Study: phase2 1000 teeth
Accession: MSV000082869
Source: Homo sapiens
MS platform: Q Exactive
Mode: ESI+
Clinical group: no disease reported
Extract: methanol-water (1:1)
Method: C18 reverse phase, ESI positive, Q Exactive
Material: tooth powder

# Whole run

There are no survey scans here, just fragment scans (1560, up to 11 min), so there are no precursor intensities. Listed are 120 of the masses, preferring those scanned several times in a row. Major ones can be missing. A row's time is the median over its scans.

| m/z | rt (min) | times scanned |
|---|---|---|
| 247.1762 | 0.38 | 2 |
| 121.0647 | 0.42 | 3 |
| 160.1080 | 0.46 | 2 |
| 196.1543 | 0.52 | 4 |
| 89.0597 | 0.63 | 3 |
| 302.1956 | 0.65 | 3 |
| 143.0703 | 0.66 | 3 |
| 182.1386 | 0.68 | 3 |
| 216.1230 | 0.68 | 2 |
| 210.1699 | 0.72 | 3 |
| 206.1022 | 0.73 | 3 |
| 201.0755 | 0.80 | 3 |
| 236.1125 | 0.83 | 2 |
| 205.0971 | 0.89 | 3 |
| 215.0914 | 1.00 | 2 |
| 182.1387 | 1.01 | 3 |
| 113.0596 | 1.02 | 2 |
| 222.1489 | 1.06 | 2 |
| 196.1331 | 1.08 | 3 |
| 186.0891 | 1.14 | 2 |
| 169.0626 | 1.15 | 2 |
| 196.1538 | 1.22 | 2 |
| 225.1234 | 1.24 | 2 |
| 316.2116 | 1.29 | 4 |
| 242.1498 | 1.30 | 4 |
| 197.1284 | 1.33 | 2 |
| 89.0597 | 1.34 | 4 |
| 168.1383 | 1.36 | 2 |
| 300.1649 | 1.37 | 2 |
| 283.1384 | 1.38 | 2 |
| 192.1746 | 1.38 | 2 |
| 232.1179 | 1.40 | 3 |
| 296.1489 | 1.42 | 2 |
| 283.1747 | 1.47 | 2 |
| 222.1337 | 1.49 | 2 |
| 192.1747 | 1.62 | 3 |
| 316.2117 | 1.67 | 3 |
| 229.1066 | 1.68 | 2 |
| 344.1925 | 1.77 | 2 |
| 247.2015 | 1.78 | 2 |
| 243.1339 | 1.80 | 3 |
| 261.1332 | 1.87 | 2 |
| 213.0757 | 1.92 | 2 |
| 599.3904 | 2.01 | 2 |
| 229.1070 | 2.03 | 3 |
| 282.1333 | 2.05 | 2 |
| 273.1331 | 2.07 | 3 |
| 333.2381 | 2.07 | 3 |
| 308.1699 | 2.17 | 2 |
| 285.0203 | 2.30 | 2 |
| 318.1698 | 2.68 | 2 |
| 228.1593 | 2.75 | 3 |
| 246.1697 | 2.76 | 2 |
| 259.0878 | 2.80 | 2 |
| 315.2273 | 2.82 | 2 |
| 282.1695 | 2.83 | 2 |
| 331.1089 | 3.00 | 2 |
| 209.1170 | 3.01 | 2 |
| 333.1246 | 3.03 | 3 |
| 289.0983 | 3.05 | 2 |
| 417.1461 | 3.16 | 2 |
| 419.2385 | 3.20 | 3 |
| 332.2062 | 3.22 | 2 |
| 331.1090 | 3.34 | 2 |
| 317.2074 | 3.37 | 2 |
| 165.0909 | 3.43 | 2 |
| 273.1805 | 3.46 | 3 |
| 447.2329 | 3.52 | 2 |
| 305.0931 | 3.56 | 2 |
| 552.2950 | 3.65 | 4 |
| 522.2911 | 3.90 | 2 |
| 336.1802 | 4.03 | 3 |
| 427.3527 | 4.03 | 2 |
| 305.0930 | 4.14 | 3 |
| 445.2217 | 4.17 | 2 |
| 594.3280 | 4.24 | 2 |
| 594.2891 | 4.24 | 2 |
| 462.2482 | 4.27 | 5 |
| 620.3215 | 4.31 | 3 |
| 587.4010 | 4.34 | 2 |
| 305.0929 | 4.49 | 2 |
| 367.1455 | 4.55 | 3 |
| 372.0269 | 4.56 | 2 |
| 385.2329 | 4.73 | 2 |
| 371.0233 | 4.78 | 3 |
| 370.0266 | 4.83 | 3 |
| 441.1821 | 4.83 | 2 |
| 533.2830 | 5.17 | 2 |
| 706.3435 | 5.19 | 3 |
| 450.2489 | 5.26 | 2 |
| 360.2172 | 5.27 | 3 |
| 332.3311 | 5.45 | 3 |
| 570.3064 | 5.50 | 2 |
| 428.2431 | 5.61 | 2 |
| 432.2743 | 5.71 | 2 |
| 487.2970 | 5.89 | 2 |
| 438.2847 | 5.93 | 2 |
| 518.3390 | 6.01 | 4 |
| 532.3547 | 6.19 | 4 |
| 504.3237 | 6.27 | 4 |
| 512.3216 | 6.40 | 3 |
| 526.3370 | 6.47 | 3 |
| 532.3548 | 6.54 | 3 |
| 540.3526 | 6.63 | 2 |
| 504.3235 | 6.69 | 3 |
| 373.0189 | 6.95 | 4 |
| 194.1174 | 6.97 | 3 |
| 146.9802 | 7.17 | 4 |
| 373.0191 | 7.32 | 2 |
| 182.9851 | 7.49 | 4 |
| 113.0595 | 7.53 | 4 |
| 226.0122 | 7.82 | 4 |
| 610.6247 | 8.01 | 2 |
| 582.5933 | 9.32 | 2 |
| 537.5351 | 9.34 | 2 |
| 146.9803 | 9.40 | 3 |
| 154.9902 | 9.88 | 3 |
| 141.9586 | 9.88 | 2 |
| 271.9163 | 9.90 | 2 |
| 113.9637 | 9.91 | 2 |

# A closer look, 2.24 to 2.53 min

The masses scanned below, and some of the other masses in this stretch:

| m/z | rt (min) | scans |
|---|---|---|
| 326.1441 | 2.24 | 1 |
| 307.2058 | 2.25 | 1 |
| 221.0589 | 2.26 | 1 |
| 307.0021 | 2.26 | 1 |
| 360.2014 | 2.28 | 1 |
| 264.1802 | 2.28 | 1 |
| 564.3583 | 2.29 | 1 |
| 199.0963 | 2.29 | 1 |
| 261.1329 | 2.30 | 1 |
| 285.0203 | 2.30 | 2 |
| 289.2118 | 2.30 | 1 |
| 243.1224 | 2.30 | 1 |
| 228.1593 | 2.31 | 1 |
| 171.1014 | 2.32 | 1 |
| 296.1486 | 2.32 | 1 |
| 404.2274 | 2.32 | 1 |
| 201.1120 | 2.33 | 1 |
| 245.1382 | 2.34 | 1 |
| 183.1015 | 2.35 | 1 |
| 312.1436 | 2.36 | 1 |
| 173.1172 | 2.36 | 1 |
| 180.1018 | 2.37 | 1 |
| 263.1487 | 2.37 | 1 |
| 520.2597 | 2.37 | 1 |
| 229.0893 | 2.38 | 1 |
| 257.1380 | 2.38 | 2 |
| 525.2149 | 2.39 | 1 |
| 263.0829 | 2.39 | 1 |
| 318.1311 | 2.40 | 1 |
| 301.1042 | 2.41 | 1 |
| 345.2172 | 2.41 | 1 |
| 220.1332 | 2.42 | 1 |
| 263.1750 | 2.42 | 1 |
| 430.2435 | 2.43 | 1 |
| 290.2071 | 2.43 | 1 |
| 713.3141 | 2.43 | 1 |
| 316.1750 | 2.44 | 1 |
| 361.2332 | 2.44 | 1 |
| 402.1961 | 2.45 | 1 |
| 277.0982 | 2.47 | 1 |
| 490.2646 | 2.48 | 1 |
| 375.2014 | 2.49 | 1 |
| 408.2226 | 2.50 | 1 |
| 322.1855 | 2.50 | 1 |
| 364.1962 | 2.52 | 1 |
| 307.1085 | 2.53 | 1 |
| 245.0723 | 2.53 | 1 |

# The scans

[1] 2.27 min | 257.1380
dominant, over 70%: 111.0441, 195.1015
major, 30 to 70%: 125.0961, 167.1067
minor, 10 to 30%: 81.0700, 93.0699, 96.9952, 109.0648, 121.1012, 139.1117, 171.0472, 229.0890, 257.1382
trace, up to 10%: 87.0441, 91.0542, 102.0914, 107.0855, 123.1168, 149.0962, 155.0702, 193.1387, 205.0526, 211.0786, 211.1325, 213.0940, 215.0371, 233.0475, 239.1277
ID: Assigned ions: 195.1015 C11H15O3+, 167.1067 C10H15O2+, 125.0961 C8H13O+, 111.0441 C6H7O2+. Likely formula C13H20O5 ([M+H]+, ion C13H21O5+). Estimated probability 0.81.

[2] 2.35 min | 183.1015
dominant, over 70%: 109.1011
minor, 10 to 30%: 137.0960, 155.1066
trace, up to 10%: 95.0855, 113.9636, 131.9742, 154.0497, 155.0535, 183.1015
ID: Assigned ions: 155.1066 C9H15O2+, 137.0960 C9H13O+, 109.1011 C8H13+. The ion is C10H15O3+. Estimated probability 1.00.

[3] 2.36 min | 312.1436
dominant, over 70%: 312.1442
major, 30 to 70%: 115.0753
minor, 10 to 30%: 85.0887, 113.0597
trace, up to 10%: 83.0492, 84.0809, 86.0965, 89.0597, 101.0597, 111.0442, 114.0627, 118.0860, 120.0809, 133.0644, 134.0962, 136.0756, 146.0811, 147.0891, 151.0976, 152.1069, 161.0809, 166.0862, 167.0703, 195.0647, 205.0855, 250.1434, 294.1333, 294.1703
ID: The ion is C15H22NO6+. Estimated probability 0.93.

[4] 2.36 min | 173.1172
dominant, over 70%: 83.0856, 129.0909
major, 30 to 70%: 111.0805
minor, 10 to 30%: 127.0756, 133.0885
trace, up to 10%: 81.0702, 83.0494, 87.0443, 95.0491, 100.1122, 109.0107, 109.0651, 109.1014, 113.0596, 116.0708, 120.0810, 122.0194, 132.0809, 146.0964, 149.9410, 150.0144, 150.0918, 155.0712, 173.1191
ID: The ion is C9H17O3+. Estimated probability 0.94.

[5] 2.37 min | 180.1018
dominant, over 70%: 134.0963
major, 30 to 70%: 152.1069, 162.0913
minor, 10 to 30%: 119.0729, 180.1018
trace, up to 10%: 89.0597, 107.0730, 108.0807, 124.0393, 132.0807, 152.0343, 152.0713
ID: Assigned product ions: 152.1069 C9H14NO+, 134.0963 C9H12N+. Likely formula C10H13NO2 ([M+H]+, ion C10H14NO2+). Estimated probability 0.99.

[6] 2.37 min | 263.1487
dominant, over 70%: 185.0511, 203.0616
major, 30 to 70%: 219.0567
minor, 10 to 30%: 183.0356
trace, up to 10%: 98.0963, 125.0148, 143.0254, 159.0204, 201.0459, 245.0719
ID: The ion is C12H23O6+. This scan alone may not settle the call. Much of the strong signal is not assigned to this ion.

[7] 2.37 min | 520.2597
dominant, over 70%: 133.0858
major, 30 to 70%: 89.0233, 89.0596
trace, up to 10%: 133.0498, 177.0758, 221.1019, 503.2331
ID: Formula candidates: C20H42NO14+ 0.71. The first would be C20H38O14 as [M+NH4]+. Assuming C20H42NO14+: fragment formulas: 221.1019 C9H17O6+, 133.0858 C6H13O3+, 89.0596 C4H9O2+, 89.0233 C3H5O3+. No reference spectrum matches.

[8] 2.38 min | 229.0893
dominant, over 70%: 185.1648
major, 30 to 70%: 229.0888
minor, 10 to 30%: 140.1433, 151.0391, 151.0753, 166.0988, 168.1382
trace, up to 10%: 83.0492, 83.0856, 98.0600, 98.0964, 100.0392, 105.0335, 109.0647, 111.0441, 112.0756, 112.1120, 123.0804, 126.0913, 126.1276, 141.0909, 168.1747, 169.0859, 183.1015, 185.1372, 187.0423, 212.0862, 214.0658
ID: The ion is C11H17O3S+. This scan alone may not settle the call.

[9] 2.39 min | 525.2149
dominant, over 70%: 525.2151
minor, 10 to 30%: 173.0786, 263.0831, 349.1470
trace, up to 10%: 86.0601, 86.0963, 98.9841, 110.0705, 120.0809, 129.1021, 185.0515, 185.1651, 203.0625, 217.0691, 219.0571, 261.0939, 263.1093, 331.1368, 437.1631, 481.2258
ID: Fragments with one fitting formula: 120.0809 C8H10N+, 86.0963 C5H12N+, 86.0601 C4H8NO+. Formula: undetermined. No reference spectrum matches.

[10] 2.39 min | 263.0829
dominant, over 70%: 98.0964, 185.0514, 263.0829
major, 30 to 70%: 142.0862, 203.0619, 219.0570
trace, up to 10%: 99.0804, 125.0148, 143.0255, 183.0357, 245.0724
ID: Neutral losses: C2H4O2 to 203.0619. Fragments with one fitting formula: 98.0964 C6H12N+. Formula: undetermined. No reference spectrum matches.

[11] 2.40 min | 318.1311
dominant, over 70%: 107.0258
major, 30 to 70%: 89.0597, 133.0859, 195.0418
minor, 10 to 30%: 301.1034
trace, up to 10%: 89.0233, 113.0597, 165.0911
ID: Best ion formula, uncertain: C15H21NNaO5+. This ion alone may not settle the call. Much of the strong signal is not assigned to this ion.

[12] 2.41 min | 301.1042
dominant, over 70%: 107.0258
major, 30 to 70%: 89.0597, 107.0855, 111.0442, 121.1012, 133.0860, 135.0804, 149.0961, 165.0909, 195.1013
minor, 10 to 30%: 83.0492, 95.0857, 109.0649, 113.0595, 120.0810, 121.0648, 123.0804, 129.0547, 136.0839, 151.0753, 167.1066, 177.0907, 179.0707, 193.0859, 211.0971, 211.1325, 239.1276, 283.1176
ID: Fragments with one fitting formula: 149.0961 C10H13O+, 135.0804 C9H11O+, 121.1012 C9H13+, 107.0855 C8H11+, 89.0597 C4H9O2+. Formula: undetermined. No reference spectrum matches.

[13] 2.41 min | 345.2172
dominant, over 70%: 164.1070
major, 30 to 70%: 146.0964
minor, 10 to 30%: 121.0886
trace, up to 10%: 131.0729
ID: Fragments: 164.1070 C10H14NO+, 146.0964 C10H12N+. Best ion formula, uncertain: C20H29N2O3+. Estimated probability 0.61.

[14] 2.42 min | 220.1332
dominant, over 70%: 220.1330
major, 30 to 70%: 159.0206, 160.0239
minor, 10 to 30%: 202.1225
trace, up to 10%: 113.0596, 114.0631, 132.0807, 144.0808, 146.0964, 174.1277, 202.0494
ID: Neutral losses: H2O to 202.1225, CH2O2 to 174.1277. The ion is C13H18NO2+. This scan alone may not settle the call.

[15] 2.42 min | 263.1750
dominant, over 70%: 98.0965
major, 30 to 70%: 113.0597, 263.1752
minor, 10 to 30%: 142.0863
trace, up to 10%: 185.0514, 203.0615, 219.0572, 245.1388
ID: Fragments: 142.0863 C7H12NO2+, 113.0597 C6H9O2+, 98.0965 C6H12N+. Best ion formula, uncertain: C15H23N2O2+. Estimated probability 0.73.

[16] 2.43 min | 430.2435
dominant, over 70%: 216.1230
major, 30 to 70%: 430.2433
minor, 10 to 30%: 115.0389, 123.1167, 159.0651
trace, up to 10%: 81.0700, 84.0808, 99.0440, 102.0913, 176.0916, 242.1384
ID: Fragments: 216.1230 C10H18NO4+, 159.0651 C7H11O4+. The ion is C21H36NO8+. Estimated probability 0.99. Likely class: Carboxylic acids and derivatives.

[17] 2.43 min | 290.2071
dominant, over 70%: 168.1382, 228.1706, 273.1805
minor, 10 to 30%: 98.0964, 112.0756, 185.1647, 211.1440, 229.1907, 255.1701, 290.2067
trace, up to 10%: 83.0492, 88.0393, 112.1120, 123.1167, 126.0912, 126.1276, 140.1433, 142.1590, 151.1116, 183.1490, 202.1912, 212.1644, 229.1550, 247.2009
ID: Fragment formulas: 273.1805 C13H25N2O4+, 228.1706 C11H22N3O2+, 168.1382 C10H18NO+. The ion is C13H28N3O4+. Estimated probability 0.97. Likely class: Carboxylic acids and derivatives.

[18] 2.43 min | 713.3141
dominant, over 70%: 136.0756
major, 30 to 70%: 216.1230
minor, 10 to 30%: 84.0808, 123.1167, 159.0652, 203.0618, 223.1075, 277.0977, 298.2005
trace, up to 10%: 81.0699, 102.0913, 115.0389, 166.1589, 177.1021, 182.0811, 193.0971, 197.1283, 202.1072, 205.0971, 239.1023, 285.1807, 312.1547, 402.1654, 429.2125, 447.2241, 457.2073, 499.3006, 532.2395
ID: Peaks explained: 298.2005 C16H28NO4+, 216.1230 C10H18NO4+, 136.0756 C8H10NO+. Likely formula C34H44N6O11 ([M+H]+, ion C34H45N6O11+). Estimated probability 0.90. Likely class: Polypeptides.
Structure candidates for C34H44N6O11 [M+H]+, most likely first:
  CC(C)CC(NC(=O)C1CCC(=O)N1)C(=O)NC(CO)C(=O)NC(Cc1ccc(O)cc1)C(=O)NCC(=O)NC(Cc1ccc(O)cc1)C(=O)O (in silico) 0.14
  CCC(C)C(NC(=O)C1CCC(=O)N1)C(=O)NC(CO)C(=O)NC(Cc1ccc(O)cc1)C(=O)NCC(=O)NC(Cc1ccc(O)cc1)C(=O)O (in silico) 0.04
  something else 0.82

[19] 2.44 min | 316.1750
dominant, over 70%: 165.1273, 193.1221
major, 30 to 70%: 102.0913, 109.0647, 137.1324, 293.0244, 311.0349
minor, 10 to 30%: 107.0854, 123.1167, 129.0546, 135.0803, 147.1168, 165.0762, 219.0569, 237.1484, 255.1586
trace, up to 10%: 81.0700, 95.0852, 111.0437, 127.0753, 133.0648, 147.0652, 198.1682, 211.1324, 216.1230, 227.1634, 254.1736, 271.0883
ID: Fragments: 193.1221 C12H17O2+, 165.1273 C11H17O+, 137.1324 C10H17+, 135.0803 C9H11O+, 109.0647 C7H9O+, 102.0913 C5H12NO+. Best ion formula, uncertain: C15H26NO6+. Estimated probability 0.84.

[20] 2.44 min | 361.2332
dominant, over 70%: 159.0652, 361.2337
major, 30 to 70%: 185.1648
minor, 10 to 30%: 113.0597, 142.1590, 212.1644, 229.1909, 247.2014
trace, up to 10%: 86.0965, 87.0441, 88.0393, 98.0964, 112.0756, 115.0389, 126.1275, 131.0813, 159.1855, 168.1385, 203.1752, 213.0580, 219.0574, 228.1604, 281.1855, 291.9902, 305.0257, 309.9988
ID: Neutral losses: C5H8O4 to 229.1909. Formula candidates: C17H33N2O6+ 0.52. The first would be C17H32N2O6 as [M+H]+. Assuming C17H33N2O6+: assigned product ions: 212.1644 C12H22NO2+, 185.1648 C10H21N2O+, 159.0652 C7H11O4+. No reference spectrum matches.

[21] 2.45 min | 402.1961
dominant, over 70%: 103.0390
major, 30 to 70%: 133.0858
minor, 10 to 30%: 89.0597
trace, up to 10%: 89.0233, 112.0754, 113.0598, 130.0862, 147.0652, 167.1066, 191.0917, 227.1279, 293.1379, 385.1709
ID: Peaks explained: 133.0858 C6H13O3+, 103.0390 C4H7O3+, 89.0597 C4H9O2+. Precursor ion composition C15H32NO11+; no structure assigned.

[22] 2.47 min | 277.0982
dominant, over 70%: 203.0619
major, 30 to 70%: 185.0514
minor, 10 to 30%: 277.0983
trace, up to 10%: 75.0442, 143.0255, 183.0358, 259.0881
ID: Formula candidates: C14H14FN2O3+ 0.62; C15H18O3P+ 0.26. The first would be C14H13FN2O3 as [M+H]+. Assuming C14H14FN2O3+: assigned ions: 203.0619 C11H8FN2O+, 185.0514 C11H6FN2+, 143.0255 C5H4FN2O2+. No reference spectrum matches.

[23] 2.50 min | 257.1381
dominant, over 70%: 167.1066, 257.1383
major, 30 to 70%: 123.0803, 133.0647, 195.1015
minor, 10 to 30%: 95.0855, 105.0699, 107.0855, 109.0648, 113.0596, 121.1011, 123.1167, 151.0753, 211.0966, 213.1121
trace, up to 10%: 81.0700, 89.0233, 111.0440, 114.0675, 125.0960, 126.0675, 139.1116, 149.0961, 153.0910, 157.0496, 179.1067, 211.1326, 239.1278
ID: Fragment formulas: 195.1015 C11H15O3+, 167.1066 C10H15O2+, 133.0647 C9H9O+, 123.0803 C8H11O+. Best ion formula, uncertain: C13H21O5+. Estimated probability 0.83.

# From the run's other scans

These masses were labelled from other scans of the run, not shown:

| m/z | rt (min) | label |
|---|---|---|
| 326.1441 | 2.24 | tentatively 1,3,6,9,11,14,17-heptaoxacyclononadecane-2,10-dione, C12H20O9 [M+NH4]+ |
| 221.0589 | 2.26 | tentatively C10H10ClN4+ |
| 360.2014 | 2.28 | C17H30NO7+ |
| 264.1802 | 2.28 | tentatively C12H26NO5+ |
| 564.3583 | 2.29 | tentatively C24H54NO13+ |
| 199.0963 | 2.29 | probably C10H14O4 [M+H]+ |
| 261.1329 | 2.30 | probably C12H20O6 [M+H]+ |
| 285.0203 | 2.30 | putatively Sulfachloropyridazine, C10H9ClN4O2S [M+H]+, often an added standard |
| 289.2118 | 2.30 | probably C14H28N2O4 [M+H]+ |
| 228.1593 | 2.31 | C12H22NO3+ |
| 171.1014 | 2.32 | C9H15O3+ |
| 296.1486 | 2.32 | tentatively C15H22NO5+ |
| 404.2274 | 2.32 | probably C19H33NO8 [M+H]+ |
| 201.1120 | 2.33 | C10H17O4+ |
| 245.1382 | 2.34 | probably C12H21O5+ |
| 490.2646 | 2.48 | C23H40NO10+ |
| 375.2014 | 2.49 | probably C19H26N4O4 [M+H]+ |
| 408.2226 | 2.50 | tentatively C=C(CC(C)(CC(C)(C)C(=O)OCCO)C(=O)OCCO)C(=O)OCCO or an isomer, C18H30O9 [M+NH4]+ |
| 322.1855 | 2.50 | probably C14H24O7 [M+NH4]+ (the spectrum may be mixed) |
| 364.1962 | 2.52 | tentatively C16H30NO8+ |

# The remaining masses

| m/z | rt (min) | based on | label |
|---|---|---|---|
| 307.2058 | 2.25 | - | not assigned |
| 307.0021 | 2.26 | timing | probably [M+Na]+ of the molecule that gives 285.0203 (putatively Sulfachloropyridazine), often an added standard |
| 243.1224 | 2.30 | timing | probably [M+H-H2O]+ of the molecule that gives 261.1329 (C12H20O6) |
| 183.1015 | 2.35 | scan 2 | C10H15O3+ |
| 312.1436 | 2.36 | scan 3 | C15H22NO6+ |
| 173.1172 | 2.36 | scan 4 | C9H17O3+ |
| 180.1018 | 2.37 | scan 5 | probably C10H13NO2 [M+H]+ |
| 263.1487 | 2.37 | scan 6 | probably C12H23O6+ (the spectrum may be mixed) |
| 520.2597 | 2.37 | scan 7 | not assigned |
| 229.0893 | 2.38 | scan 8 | probably C11H17O3S+ |
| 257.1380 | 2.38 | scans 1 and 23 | probably C13H20O5 [M+H]+ |
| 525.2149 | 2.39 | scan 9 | not assigned |
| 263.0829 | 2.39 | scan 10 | not assigned |
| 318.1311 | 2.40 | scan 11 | tentatively C15H21NNaO5+ (the spectrum may be mixed) |
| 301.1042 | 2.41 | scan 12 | not assigned |
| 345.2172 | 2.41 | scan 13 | tentatively C20H29N2O3+ |
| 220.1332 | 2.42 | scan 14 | probably C13H18NO2+ |
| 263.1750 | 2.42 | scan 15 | tentatively C15H23N2O2+ |
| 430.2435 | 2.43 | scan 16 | C21H36NO8+ |
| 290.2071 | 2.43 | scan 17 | C13H28N3O4+ |
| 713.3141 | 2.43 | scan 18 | probably C34H44N6O11 [M+H]+ |
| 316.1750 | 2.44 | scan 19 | tentatively C15H26NO6+ |
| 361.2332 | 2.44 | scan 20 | not assigned |
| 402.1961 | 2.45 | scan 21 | C15H32NO11+ |
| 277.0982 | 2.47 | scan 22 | not assigned |
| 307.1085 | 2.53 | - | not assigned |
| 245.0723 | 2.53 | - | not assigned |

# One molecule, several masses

- At 2.30 min, 2 masses probably come from one molecule, C12H20O6: 261.1329 [M+H]+ and 243.1224 [M+H-H2O]+.
- At 2.30 min, 2 masses probably come from one molecule, putatively Sulfachloropyridazine (C10H9ClN4O2S), often an added standard: 285.0203 [M+H]+ and 307.0021 [M+Na]+.